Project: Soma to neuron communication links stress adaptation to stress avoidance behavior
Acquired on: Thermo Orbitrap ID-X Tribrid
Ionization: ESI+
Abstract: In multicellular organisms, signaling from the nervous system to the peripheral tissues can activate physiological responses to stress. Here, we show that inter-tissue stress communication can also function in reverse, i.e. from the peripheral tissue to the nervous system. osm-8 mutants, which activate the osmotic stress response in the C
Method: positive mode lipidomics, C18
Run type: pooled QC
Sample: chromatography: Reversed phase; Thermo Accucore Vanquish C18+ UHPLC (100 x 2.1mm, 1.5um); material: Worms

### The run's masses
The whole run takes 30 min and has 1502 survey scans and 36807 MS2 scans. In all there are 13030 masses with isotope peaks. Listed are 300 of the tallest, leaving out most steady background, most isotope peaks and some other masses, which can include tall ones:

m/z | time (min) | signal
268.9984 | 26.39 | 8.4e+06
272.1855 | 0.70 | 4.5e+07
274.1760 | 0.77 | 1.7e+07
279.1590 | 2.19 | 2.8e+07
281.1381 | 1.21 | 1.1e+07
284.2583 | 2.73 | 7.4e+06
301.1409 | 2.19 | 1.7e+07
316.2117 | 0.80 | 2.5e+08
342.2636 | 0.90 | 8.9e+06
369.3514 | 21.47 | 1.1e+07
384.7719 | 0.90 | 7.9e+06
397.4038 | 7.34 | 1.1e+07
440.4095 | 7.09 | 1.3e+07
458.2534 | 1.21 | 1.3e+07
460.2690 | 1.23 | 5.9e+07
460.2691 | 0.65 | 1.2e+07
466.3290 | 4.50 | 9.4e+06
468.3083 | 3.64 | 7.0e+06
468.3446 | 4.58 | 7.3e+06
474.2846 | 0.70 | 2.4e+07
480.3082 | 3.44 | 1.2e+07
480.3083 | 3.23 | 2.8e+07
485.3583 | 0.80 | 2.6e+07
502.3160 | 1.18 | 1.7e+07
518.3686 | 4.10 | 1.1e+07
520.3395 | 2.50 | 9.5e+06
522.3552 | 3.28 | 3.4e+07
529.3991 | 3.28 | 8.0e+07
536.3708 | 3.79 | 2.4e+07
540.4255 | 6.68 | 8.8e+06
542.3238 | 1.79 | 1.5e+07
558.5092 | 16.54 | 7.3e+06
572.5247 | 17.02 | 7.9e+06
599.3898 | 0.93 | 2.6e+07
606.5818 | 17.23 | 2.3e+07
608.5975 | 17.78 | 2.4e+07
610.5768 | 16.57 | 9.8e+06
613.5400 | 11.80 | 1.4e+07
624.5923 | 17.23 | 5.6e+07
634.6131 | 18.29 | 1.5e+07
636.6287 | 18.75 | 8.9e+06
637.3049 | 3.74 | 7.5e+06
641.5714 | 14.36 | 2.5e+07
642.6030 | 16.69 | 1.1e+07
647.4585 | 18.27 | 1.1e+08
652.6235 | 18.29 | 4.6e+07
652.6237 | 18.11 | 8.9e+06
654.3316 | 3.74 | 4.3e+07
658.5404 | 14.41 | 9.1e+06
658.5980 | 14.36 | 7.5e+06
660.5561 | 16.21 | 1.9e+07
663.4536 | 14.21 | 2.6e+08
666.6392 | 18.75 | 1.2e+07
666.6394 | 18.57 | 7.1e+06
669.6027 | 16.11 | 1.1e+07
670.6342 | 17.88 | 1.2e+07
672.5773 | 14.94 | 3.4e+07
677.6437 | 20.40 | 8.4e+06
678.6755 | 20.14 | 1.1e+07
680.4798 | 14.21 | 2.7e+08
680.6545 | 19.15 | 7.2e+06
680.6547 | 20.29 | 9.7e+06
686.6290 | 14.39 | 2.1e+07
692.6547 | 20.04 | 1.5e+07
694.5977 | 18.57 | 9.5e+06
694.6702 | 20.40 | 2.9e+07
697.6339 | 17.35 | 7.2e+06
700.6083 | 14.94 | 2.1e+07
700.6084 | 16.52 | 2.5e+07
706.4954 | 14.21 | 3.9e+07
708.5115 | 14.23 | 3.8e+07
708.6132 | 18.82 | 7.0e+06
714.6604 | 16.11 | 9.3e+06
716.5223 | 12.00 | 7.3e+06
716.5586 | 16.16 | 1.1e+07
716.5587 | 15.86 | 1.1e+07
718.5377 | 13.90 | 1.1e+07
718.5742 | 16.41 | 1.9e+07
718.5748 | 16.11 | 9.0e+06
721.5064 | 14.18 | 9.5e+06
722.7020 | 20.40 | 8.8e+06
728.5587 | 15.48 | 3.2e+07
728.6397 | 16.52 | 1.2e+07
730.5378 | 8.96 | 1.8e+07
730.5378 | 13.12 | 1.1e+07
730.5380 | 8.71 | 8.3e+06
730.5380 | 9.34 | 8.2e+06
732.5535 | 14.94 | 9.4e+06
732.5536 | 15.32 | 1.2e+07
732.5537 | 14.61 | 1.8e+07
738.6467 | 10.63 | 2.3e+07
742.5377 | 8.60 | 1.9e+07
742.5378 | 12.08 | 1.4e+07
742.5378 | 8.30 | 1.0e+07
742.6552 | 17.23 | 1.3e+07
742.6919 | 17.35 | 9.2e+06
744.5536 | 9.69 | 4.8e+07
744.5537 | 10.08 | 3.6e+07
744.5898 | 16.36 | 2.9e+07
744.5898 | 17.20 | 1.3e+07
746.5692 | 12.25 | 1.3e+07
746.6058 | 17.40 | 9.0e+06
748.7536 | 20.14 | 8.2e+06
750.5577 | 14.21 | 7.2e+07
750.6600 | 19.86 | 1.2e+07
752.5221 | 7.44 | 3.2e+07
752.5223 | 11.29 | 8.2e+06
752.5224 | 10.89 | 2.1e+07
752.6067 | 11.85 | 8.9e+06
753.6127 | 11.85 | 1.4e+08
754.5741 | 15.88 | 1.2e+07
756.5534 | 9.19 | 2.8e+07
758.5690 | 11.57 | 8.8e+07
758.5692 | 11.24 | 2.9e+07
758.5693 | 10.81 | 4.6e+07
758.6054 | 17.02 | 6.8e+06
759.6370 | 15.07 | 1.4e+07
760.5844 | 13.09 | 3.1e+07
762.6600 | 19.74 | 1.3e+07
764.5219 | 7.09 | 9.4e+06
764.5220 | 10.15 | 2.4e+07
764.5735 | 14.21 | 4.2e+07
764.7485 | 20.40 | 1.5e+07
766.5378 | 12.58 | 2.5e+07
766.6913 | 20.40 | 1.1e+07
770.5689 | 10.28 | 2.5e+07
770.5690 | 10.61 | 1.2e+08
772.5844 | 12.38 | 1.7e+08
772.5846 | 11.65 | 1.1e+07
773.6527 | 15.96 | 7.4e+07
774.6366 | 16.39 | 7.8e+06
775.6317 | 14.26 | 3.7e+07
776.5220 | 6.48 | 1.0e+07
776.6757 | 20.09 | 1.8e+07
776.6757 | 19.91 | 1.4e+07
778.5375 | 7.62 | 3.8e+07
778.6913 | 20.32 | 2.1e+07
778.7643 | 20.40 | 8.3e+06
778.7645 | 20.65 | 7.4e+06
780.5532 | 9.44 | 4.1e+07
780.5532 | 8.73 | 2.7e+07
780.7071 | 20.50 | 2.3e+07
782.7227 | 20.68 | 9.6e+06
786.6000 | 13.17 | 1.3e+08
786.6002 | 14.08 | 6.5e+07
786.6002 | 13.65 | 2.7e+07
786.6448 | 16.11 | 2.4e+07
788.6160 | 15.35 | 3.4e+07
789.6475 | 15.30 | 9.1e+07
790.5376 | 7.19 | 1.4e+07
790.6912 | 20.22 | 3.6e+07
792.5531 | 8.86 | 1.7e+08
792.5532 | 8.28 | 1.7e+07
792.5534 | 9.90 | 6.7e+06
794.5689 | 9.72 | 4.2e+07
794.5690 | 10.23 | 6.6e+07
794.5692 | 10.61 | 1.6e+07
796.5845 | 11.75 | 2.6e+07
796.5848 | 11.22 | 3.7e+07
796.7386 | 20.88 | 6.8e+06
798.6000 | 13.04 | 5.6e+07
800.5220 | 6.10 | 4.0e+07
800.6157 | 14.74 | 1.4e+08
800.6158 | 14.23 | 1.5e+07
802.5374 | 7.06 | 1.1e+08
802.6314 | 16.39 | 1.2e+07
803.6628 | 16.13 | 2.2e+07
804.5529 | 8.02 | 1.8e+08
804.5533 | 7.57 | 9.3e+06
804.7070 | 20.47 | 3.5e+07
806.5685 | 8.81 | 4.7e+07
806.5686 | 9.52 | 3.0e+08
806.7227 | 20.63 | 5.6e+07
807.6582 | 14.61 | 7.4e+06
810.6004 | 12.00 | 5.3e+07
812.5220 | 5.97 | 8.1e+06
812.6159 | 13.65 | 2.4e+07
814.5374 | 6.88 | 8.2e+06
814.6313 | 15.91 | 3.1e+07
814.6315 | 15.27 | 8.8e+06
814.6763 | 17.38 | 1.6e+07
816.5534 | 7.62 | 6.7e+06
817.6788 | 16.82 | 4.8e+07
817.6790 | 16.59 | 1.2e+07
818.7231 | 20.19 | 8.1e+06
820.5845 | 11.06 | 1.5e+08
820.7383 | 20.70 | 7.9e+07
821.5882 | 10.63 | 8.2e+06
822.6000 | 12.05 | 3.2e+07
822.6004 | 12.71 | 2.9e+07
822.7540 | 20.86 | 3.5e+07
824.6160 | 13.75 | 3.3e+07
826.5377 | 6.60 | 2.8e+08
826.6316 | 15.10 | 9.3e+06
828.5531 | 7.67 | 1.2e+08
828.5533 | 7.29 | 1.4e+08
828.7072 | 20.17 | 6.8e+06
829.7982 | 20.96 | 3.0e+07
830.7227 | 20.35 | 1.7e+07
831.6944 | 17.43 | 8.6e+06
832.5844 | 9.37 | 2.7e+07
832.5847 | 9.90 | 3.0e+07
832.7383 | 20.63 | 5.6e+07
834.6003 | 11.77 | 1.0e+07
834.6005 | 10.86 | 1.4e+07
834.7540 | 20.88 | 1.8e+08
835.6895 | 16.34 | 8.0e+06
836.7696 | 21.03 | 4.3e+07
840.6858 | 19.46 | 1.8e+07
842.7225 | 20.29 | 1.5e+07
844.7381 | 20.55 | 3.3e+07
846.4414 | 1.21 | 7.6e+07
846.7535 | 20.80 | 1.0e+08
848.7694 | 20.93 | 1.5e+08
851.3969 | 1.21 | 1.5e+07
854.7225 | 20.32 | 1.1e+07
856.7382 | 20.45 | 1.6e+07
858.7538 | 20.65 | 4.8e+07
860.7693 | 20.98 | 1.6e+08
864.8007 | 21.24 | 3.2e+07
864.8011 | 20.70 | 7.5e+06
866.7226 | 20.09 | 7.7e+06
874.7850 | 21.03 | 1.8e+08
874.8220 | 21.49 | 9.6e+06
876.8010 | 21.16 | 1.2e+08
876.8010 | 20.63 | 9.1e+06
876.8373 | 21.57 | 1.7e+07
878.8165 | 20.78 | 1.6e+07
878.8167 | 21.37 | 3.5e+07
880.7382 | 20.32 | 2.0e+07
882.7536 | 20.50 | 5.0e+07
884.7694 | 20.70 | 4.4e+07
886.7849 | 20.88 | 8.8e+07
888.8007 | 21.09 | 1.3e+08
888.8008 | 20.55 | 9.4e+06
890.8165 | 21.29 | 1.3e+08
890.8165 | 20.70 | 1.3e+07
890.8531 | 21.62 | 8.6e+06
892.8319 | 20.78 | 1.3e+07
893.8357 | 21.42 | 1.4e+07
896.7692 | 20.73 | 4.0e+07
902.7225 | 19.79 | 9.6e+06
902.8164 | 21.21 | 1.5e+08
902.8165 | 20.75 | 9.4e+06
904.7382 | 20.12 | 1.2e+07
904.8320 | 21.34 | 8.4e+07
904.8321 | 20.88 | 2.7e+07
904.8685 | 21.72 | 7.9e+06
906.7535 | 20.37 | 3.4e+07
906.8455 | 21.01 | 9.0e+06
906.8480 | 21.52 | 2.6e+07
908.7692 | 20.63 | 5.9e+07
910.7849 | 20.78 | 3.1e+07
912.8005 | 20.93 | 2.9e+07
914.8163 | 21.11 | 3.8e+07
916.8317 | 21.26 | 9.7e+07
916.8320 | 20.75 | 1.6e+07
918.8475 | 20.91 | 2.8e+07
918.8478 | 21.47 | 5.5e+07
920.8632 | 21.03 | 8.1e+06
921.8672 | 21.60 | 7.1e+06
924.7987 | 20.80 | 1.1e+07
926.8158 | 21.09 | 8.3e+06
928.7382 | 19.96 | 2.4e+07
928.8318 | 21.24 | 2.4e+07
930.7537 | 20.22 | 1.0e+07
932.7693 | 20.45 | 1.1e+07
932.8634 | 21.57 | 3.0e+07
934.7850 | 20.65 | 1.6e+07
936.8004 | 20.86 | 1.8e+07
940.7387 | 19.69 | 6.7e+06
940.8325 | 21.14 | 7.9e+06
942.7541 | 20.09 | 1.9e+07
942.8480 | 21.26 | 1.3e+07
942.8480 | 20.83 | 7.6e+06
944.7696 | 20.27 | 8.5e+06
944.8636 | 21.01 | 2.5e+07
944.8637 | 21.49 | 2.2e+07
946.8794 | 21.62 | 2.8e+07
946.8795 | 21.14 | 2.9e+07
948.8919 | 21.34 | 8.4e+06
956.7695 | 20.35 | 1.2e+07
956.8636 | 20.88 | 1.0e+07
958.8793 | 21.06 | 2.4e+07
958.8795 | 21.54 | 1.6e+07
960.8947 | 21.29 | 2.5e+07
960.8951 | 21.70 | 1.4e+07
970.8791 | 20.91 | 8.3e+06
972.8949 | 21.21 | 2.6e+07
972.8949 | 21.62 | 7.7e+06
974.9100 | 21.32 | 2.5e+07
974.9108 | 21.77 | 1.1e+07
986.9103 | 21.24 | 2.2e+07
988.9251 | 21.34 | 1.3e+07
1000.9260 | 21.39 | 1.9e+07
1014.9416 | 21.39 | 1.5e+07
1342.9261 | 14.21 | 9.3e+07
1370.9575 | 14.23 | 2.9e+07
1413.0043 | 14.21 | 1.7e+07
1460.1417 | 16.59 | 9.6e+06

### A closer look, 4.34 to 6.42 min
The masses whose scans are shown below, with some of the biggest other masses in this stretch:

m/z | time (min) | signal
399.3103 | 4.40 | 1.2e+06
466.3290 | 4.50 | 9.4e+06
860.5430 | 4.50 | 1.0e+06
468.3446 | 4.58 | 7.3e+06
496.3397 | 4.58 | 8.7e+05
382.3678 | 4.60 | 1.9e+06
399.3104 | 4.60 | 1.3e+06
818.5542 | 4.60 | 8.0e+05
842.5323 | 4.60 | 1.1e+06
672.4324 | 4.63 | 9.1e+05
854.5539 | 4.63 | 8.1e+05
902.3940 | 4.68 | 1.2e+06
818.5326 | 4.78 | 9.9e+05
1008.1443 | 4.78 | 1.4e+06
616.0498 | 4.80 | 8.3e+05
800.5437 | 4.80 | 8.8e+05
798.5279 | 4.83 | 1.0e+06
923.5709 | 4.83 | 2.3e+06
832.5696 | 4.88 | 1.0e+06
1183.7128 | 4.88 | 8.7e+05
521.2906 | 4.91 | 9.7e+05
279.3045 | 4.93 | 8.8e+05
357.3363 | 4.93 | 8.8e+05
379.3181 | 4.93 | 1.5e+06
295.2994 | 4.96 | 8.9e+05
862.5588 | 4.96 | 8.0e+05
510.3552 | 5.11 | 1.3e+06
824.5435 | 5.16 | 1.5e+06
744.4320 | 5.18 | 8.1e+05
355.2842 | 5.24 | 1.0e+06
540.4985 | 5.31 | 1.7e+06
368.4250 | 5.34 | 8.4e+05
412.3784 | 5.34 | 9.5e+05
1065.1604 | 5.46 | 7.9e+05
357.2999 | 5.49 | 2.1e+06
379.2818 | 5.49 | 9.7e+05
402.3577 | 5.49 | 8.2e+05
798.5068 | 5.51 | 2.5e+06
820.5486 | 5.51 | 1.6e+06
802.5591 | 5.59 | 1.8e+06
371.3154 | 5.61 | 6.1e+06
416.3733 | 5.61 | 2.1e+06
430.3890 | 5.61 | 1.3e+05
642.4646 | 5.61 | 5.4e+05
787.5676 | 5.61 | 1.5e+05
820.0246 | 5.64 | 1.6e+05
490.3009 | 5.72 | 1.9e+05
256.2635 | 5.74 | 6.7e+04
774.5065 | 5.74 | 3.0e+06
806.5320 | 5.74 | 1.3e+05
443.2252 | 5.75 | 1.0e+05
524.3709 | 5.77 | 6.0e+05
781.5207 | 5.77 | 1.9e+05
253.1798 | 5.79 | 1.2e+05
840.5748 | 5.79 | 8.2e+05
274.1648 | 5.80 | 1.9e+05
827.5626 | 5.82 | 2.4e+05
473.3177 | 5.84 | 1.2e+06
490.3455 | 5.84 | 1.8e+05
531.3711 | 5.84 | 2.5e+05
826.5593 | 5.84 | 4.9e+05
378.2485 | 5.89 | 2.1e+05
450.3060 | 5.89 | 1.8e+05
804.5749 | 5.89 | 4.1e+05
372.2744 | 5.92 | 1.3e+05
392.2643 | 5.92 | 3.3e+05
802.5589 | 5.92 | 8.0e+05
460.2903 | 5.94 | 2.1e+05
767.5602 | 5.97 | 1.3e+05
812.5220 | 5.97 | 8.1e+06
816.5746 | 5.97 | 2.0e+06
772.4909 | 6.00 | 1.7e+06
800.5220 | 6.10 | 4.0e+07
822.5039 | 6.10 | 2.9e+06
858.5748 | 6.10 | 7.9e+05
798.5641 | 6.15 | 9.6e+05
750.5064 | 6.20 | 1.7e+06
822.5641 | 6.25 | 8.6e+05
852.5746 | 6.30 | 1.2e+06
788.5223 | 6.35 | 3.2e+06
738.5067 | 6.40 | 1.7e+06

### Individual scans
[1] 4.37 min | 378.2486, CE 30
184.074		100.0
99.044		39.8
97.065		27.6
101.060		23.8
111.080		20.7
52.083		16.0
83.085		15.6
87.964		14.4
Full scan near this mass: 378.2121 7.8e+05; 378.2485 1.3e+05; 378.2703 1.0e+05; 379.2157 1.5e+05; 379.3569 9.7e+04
Fragments with one fitting formula: 111.080 C7H11O+, 101.060 C5H9O2+, 99.044 C5H7O2+, 97.065 C6H9O+, 83.085 C6H11+. The spectrum may be mixed.

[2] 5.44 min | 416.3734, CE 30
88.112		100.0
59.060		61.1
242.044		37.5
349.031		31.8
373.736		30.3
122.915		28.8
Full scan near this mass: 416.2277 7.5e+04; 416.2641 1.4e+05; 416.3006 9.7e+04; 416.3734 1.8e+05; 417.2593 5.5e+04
The ion is C24H50NO4+. Some main peaks are unassigned, so the spectrum may be mixed. The spectrum may be mixed.

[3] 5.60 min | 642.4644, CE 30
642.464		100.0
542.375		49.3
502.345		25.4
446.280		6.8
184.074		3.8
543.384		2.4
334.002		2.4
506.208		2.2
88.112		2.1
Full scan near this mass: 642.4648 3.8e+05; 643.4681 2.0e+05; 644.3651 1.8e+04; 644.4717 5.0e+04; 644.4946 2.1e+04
Candidate ion formulas, none certain: C39H65NO4P+, score 0.53. If C39H65NO4P+: assigned ions: 542.375 C33H53NO3P+, 502.345 C30H49NO3P+, 446.280 C26H41NO3P+, 184.074 C5H15NO4P+, 88.112 C5H14N+.

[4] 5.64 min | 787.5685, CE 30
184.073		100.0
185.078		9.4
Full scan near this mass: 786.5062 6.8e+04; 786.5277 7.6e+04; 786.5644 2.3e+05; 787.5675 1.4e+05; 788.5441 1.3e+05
Best ion formula, uncertain: C43H81NO9P+.

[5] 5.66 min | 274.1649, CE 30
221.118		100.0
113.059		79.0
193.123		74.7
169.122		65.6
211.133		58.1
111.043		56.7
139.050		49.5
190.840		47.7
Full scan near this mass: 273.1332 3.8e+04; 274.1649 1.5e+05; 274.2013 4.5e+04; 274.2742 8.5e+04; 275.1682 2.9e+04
Best ion formula, uncertain: C13H24NO5+. This scan alone may not settle the call. (p = 0.84) The spectrum may be mixed.
Peak formulas, by exact mass:
  111.043 C6H7O2+ (loss of C7H17NO3)
  113.059 C6H9O2+ (loss of C7H15NO3)
  169.122 C10H17O2+ (loss of C3H7NO3)
  193.123 C12H17O2+
  211.133 C12H19O3+ (loss of CH5NO2)

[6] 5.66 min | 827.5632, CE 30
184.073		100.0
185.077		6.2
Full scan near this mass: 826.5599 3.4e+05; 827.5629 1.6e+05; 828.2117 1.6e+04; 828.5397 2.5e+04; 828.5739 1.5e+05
Best ion formula, uncertain: C45H81NO10P+. (p = 0.72) Class: Glycerophospholipids. What was isolated is the M+1 isotope of that ion.

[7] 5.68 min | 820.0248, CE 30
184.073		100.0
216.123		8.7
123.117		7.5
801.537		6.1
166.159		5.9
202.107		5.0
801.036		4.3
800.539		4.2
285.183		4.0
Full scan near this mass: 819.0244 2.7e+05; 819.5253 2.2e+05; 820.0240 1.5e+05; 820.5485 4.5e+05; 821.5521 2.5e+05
Fragments with one fitting formula: 166.159 C11H20N+, 123.117 C9H15+. The spectrum may be mixed.

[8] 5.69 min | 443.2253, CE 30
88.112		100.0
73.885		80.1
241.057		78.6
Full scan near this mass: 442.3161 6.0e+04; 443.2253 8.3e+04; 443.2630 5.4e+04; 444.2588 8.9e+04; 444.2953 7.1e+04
Best ion formula, uncertain: C20H36NaO9+. Another ion of the same compound would help confirm this. The spectrum may be mixed.

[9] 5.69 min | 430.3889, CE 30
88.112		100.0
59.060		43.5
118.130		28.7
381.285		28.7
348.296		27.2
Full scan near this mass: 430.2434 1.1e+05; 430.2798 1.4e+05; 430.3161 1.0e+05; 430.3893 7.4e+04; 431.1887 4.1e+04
Best ion formula, uncertain: C25H52NO4+. Some main peaks are unassigned, so the spectrum may be mixed. The spectrum may be mixed.

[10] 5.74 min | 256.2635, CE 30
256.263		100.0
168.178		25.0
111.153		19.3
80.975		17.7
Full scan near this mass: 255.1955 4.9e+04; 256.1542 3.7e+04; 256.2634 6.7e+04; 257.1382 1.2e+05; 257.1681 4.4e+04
Best ion formula, uncertain: C16H34NO+. Possibly formed in the source.

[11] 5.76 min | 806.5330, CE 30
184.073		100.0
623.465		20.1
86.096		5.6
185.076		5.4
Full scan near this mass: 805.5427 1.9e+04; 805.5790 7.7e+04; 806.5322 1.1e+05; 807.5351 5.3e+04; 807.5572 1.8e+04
Best ion formula, uncertain: C43H78NNaO9P+. Another ion of the same compound would help confirm this. (p = 0.72).
Peak formulas, by exact mass:
  86.096 C5H12N+

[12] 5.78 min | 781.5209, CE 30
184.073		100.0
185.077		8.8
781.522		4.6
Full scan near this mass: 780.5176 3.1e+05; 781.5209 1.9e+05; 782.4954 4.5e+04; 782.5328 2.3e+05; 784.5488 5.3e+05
Best ion formula, uncertain: C43H75NO9P+.

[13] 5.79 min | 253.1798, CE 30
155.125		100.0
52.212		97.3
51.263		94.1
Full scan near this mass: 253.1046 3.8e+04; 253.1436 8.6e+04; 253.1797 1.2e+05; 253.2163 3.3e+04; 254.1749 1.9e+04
Best ion formula, uncertain: C15H25O3+. This scan alone may not settle the call. Some main peaks are unassigned, so the spectrum may be mixed. The spectrum may be mixed.

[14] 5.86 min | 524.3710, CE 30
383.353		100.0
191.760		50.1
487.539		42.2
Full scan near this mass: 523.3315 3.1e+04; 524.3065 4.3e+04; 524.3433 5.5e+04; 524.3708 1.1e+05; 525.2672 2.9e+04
The ion is C26H55NO7P+. This scan alone may not settle the call. The spectrum may be mixed.

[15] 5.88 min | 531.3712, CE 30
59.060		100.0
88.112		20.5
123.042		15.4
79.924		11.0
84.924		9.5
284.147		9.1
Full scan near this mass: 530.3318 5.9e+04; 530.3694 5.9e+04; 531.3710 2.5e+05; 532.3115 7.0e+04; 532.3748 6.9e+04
Fragments with one fitting formula: 88.112 C5H14N+, 59.060 C2H7N2+.

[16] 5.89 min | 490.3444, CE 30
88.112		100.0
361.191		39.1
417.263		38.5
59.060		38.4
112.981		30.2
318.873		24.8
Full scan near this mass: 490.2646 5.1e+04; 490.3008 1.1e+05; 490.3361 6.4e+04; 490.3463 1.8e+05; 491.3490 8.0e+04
Best ion formula, uncertain: C29H49NO3P+. Another ion of the same compound would help confirm this. (p = 0.71) The spectrum may be mixed.
Peak formulas, by exact mass:
  361.191 C21H30O3P+ (loss of C8H19N)

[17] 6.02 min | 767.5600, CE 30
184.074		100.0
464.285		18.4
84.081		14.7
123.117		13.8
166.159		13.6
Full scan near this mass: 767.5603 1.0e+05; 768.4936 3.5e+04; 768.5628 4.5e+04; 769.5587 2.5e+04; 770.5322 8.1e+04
Fragments with one fitting formula: 123.117 C9H15+, 84.081 C5H10N+.

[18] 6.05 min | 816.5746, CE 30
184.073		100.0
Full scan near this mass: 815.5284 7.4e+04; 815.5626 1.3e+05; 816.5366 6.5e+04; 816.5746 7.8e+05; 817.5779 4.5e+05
Likely the lipid PC 36:3;O2 (C44H82NO10P, [M+H]+). (p = 0.88).
Peak formulas, by exact mass:
  184.073 C5H15NO4P+

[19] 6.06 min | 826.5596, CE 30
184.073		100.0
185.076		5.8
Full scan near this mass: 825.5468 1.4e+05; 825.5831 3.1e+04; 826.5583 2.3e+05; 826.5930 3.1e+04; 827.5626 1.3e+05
Best ion formula, uncertain: C45H81NO10P+. (p = 0.83). Class: Glycerophospholipids. This scan alone may not settle the call.
Peak formulas, by exact mass:
  184.073 C5H15NO4P+

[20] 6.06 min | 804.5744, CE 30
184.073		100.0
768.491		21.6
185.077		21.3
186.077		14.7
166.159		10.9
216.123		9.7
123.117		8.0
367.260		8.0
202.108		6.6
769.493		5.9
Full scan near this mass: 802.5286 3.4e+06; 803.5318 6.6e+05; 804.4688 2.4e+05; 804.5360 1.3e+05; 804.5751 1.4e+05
Fragments with one fitting formula: 166.159 C11H20N+, 123.117 C9H15+. The spectrum may be mixed.

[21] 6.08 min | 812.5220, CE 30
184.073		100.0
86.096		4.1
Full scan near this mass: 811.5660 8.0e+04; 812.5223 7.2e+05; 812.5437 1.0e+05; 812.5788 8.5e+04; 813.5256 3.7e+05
Best ion formula, uncertain: C47H75NO8P+.
Peak formulas, by exact mass:
  86.096 C5H12N+
  184.073 C5H15NO4P+

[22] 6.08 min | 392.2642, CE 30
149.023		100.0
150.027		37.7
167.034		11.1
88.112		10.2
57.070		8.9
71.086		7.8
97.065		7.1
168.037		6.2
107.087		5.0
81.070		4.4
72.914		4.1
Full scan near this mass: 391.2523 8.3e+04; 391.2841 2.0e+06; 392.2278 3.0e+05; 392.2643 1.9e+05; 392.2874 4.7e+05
Best ion formula, uncertain: C19H38NO7+. Another ion of the same compound would help confirm this. (p = 0.79) The spectrum may be mixed.
Peak formulas, by exact mass:
  57.070 C4H9+
  71.086 C5H11+
  81.070 C6H9+
  88.112 C5H14N+
  97.065 C6H9O+
  149.023 C8H5O3+
  167.034 C8H7O4+

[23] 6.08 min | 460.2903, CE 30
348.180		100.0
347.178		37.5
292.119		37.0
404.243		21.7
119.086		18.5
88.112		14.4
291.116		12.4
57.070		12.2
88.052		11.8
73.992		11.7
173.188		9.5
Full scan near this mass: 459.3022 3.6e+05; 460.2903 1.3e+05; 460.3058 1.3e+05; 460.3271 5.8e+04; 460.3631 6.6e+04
Fragments with one fitting formula: 119.086 C9H11+, 88.112 C5H14N+, 57.070 C4H9+. The spectrum may be mixed.

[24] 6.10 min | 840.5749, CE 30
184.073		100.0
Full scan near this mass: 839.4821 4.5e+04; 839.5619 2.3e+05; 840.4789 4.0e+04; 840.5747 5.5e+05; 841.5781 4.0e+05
Best ion formula, uncertain: C46H83NO10P+. (p = 0.81). Class: Glycerophospholipids.
Peak formulas, by exact mass:
  184.073 C5H15NO4P+
Candidates for C46H83NO10P [M+H]+, with the chance of each:
  0.04 CCCCCC=CCC1OC1CCCCCCCC(=O)OC(COC(=O)CCCCCCCCCCc1oc(CCC)c(C)c1C)COP(=O)(O)OCC[N+](C)(C)C
  0.04 CCCCCC=CCC1OC1CCCCCCCC(=O)OC(COC(=O)CCCCCCCCc1oc(CCCCC)c(C)c1C)COP(=O)(O)OCC[N+](C)(C)C
  0.04 CCCCCC=CCC1OC1CCCCCCCC(=O)OCC(COP(=O)(O)OCC[N+](C)(C)C)OC(=O)CCCCCCCCCCc1oc(CCC)c(C)c1C
  0.03 CCCCCC1OC1CC=CCCCCCCCC(=O)OCC(COP(=O)(O)OCC[N+](C)(C)C)OC(=O)CCCCCCCCCCc1oc(CCC)c(C)c1C
  0.85 something else

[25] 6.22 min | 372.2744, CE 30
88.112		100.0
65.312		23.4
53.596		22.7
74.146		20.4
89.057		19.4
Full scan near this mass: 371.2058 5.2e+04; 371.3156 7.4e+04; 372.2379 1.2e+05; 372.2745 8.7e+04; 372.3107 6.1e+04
Best ion formula, uncertain: C20H38NO5+. This scan alone may not settle the call. (p = 0.85) The spectrum may be mixed.
Peak formulas, by exact mass:
  88.112 C5H14N+

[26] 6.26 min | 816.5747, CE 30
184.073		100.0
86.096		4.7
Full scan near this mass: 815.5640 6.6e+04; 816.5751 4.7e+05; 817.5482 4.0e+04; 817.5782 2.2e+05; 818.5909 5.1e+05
Best ion formula, uncertain: C44H83NO10P+. (p = 0.81). Class: Glycerophospholipids.
Peak formulas, by exact mass:
  86.096 C5H12N+
  184.073 C5H15NO4P+

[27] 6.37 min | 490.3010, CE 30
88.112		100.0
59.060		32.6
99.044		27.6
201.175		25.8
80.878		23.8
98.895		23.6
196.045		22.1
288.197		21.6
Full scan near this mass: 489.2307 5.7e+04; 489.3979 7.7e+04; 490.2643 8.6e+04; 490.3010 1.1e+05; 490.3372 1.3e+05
Fragments with one fitting formula: 99.044 C5H7O2+, 88.112 C5H14N+, 59.060 C2H7N2+. The spectrum may be mixed.

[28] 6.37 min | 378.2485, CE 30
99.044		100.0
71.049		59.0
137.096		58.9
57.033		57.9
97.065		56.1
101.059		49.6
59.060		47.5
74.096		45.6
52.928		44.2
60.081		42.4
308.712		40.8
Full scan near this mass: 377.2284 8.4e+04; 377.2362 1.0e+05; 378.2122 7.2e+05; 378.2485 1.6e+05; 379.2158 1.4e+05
Best ion formula, uncertain: C18H36NO7+. (p = 0.68) The spectrum may be mixed.
Peak formulas, by exact mass:
  57.033 C3H5O+
  60.081 C3H10N+
  71.049 C4H7O+
  74.096 C4H12N+
  97.065 C6H9O+
  99.044 C5H7O2+
  101.059 C5H9O2+
  137.096 C9H13O+

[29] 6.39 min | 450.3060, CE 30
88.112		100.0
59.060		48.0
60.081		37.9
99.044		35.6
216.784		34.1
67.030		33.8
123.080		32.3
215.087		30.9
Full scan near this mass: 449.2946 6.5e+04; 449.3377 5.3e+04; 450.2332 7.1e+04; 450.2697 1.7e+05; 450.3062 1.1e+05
Best ion formula, uncertain: C22H44NO8+. Another ion of the same compound would help confirm this. (p = 0.60) The spectrum may be mixed.
Peak formulas, by exact mass:
  60.081 C3H10N+
  88.112 C5H14N+
  99.044 C5H7O2+
  123.080 C8H11O+

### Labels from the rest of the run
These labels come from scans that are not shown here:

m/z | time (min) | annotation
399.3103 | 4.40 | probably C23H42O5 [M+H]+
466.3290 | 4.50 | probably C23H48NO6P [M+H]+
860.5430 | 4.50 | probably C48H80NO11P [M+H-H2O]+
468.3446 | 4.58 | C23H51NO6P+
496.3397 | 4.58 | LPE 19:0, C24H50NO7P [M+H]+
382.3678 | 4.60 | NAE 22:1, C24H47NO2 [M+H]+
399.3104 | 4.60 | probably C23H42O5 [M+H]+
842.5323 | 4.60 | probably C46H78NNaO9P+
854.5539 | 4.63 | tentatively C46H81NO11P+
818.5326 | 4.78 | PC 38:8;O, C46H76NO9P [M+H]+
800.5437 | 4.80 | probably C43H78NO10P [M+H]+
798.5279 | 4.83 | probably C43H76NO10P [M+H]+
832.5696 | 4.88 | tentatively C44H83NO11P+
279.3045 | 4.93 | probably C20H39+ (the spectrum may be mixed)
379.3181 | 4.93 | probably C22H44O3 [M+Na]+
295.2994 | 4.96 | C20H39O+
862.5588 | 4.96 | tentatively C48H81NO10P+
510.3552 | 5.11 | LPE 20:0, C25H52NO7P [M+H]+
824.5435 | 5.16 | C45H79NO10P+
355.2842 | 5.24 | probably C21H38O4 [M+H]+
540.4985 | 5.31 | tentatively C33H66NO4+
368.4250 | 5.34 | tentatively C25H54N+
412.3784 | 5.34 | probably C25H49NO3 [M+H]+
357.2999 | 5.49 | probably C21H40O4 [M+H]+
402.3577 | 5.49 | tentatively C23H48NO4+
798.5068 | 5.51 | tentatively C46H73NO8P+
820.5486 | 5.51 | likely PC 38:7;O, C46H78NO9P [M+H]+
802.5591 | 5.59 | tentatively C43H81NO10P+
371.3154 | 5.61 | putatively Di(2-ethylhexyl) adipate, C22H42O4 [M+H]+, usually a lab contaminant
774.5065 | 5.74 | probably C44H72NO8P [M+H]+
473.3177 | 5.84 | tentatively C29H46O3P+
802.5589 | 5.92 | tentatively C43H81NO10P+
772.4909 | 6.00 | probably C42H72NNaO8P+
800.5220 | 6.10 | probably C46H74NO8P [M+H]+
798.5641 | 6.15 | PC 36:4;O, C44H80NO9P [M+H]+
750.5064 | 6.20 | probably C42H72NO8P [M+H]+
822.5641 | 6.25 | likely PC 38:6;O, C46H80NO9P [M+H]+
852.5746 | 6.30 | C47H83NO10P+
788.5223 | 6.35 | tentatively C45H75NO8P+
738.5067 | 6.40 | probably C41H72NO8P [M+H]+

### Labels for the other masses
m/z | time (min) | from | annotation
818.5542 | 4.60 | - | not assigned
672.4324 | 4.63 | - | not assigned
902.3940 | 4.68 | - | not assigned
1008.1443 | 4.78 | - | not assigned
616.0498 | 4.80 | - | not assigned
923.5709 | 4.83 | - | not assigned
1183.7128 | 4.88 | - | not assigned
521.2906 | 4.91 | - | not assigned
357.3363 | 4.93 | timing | probably [M+H]+ of the molecule that gives 379.3181 (C22H44O3)
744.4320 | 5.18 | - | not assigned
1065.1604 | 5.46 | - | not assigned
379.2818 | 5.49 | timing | probably [M+Na]+ of the molecule that gives 357.2999 (C21H40O4)
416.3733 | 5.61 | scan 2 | probably C24H50NO4+ (the spectrum may be mixed)
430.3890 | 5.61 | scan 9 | tentatively C25H52NO4+ (the spectrum may be mixed)
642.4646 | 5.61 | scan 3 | not assigned
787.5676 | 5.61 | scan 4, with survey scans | probably an isotope peak of 786.5644
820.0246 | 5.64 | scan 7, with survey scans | probably an isotope peak of 818.5228
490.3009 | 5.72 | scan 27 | not assigned
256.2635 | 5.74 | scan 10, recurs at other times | tentatively C16H34NO+ (perhaps background, or a peak's tail)
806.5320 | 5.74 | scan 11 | tentatively C43H78NNaO9P+
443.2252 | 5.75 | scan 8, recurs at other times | tentatively C20H36NaO9+ (the spectrum may be mixed) (perhaps background, or a peak's tail)
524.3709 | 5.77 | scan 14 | probably C26H55NO7P+ (the spectrum may be mixed)
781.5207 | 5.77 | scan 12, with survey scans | probably an isotope peak of 780.5175
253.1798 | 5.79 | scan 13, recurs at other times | tentatively C15H25O3+ (the spectrum may be mixed) (perhaps background, or a peak's tail)
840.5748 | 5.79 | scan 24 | tentatively C46H83NO10P+
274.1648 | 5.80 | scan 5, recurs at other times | tentatively C13H24NO5+ (the spectrum may be mixed) (perhaps background, or a peak's tail)
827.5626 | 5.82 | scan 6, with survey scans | probably an isotope peak of 826.5593
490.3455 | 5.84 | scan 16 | tentatively C29H49NO3P+ (the spectrum may be mixed)
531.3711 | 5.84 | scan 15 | not assigned
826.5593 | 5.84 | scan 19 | tentatively C45H81NO10P+
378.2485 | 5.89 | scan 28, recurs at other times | tentatively C18H36NO7+ (the spectrum may be mixed) (perhaps background, or a peak's tail)
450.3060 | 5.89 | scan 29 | tentatively C22H44NO8+ (the spectrum may be mixed)
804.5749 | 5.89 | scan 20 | not assigned
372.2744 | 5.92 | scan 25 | tentatively C20H38NO5+ (the spectrum may be mixed)
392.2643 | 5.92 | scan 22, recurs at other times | tentatively C19H38NO7+ (the spectrum may be mixed) (perhaps background, or a peak's tail)
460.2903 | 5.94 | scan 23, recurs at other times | not assigned (perhaps background, or a peak's tail)
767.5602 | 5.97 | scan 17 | not assigned
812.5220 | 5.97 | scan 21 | tentatively C47H75NO8P+
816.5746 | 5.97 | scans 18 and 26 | likely PC 36:3;O2, C44H82NO10P [M+H]+
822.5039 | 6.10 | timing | probably [M+Na]+ of the molecule that gives 800.5220 (C46H74NO8P)
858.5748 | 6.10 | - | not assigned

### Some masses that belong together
- At 4.93 min, 2 masses probably come from one molecule, C22H44O3: 379.3181 [M+Na]+ and 357.3363 [M+H]+.
- At 5.49 min, 2 masses probably come from one molecule, C21H40O4: 357.2999 [M+H]+ and 379.2818 [M+Na]+.
- At 6.10 min, 2 masses probably come from one molecule, C46H74NO8P: 800.5220 [M+H]+ and 822.5039 [M+Na]+.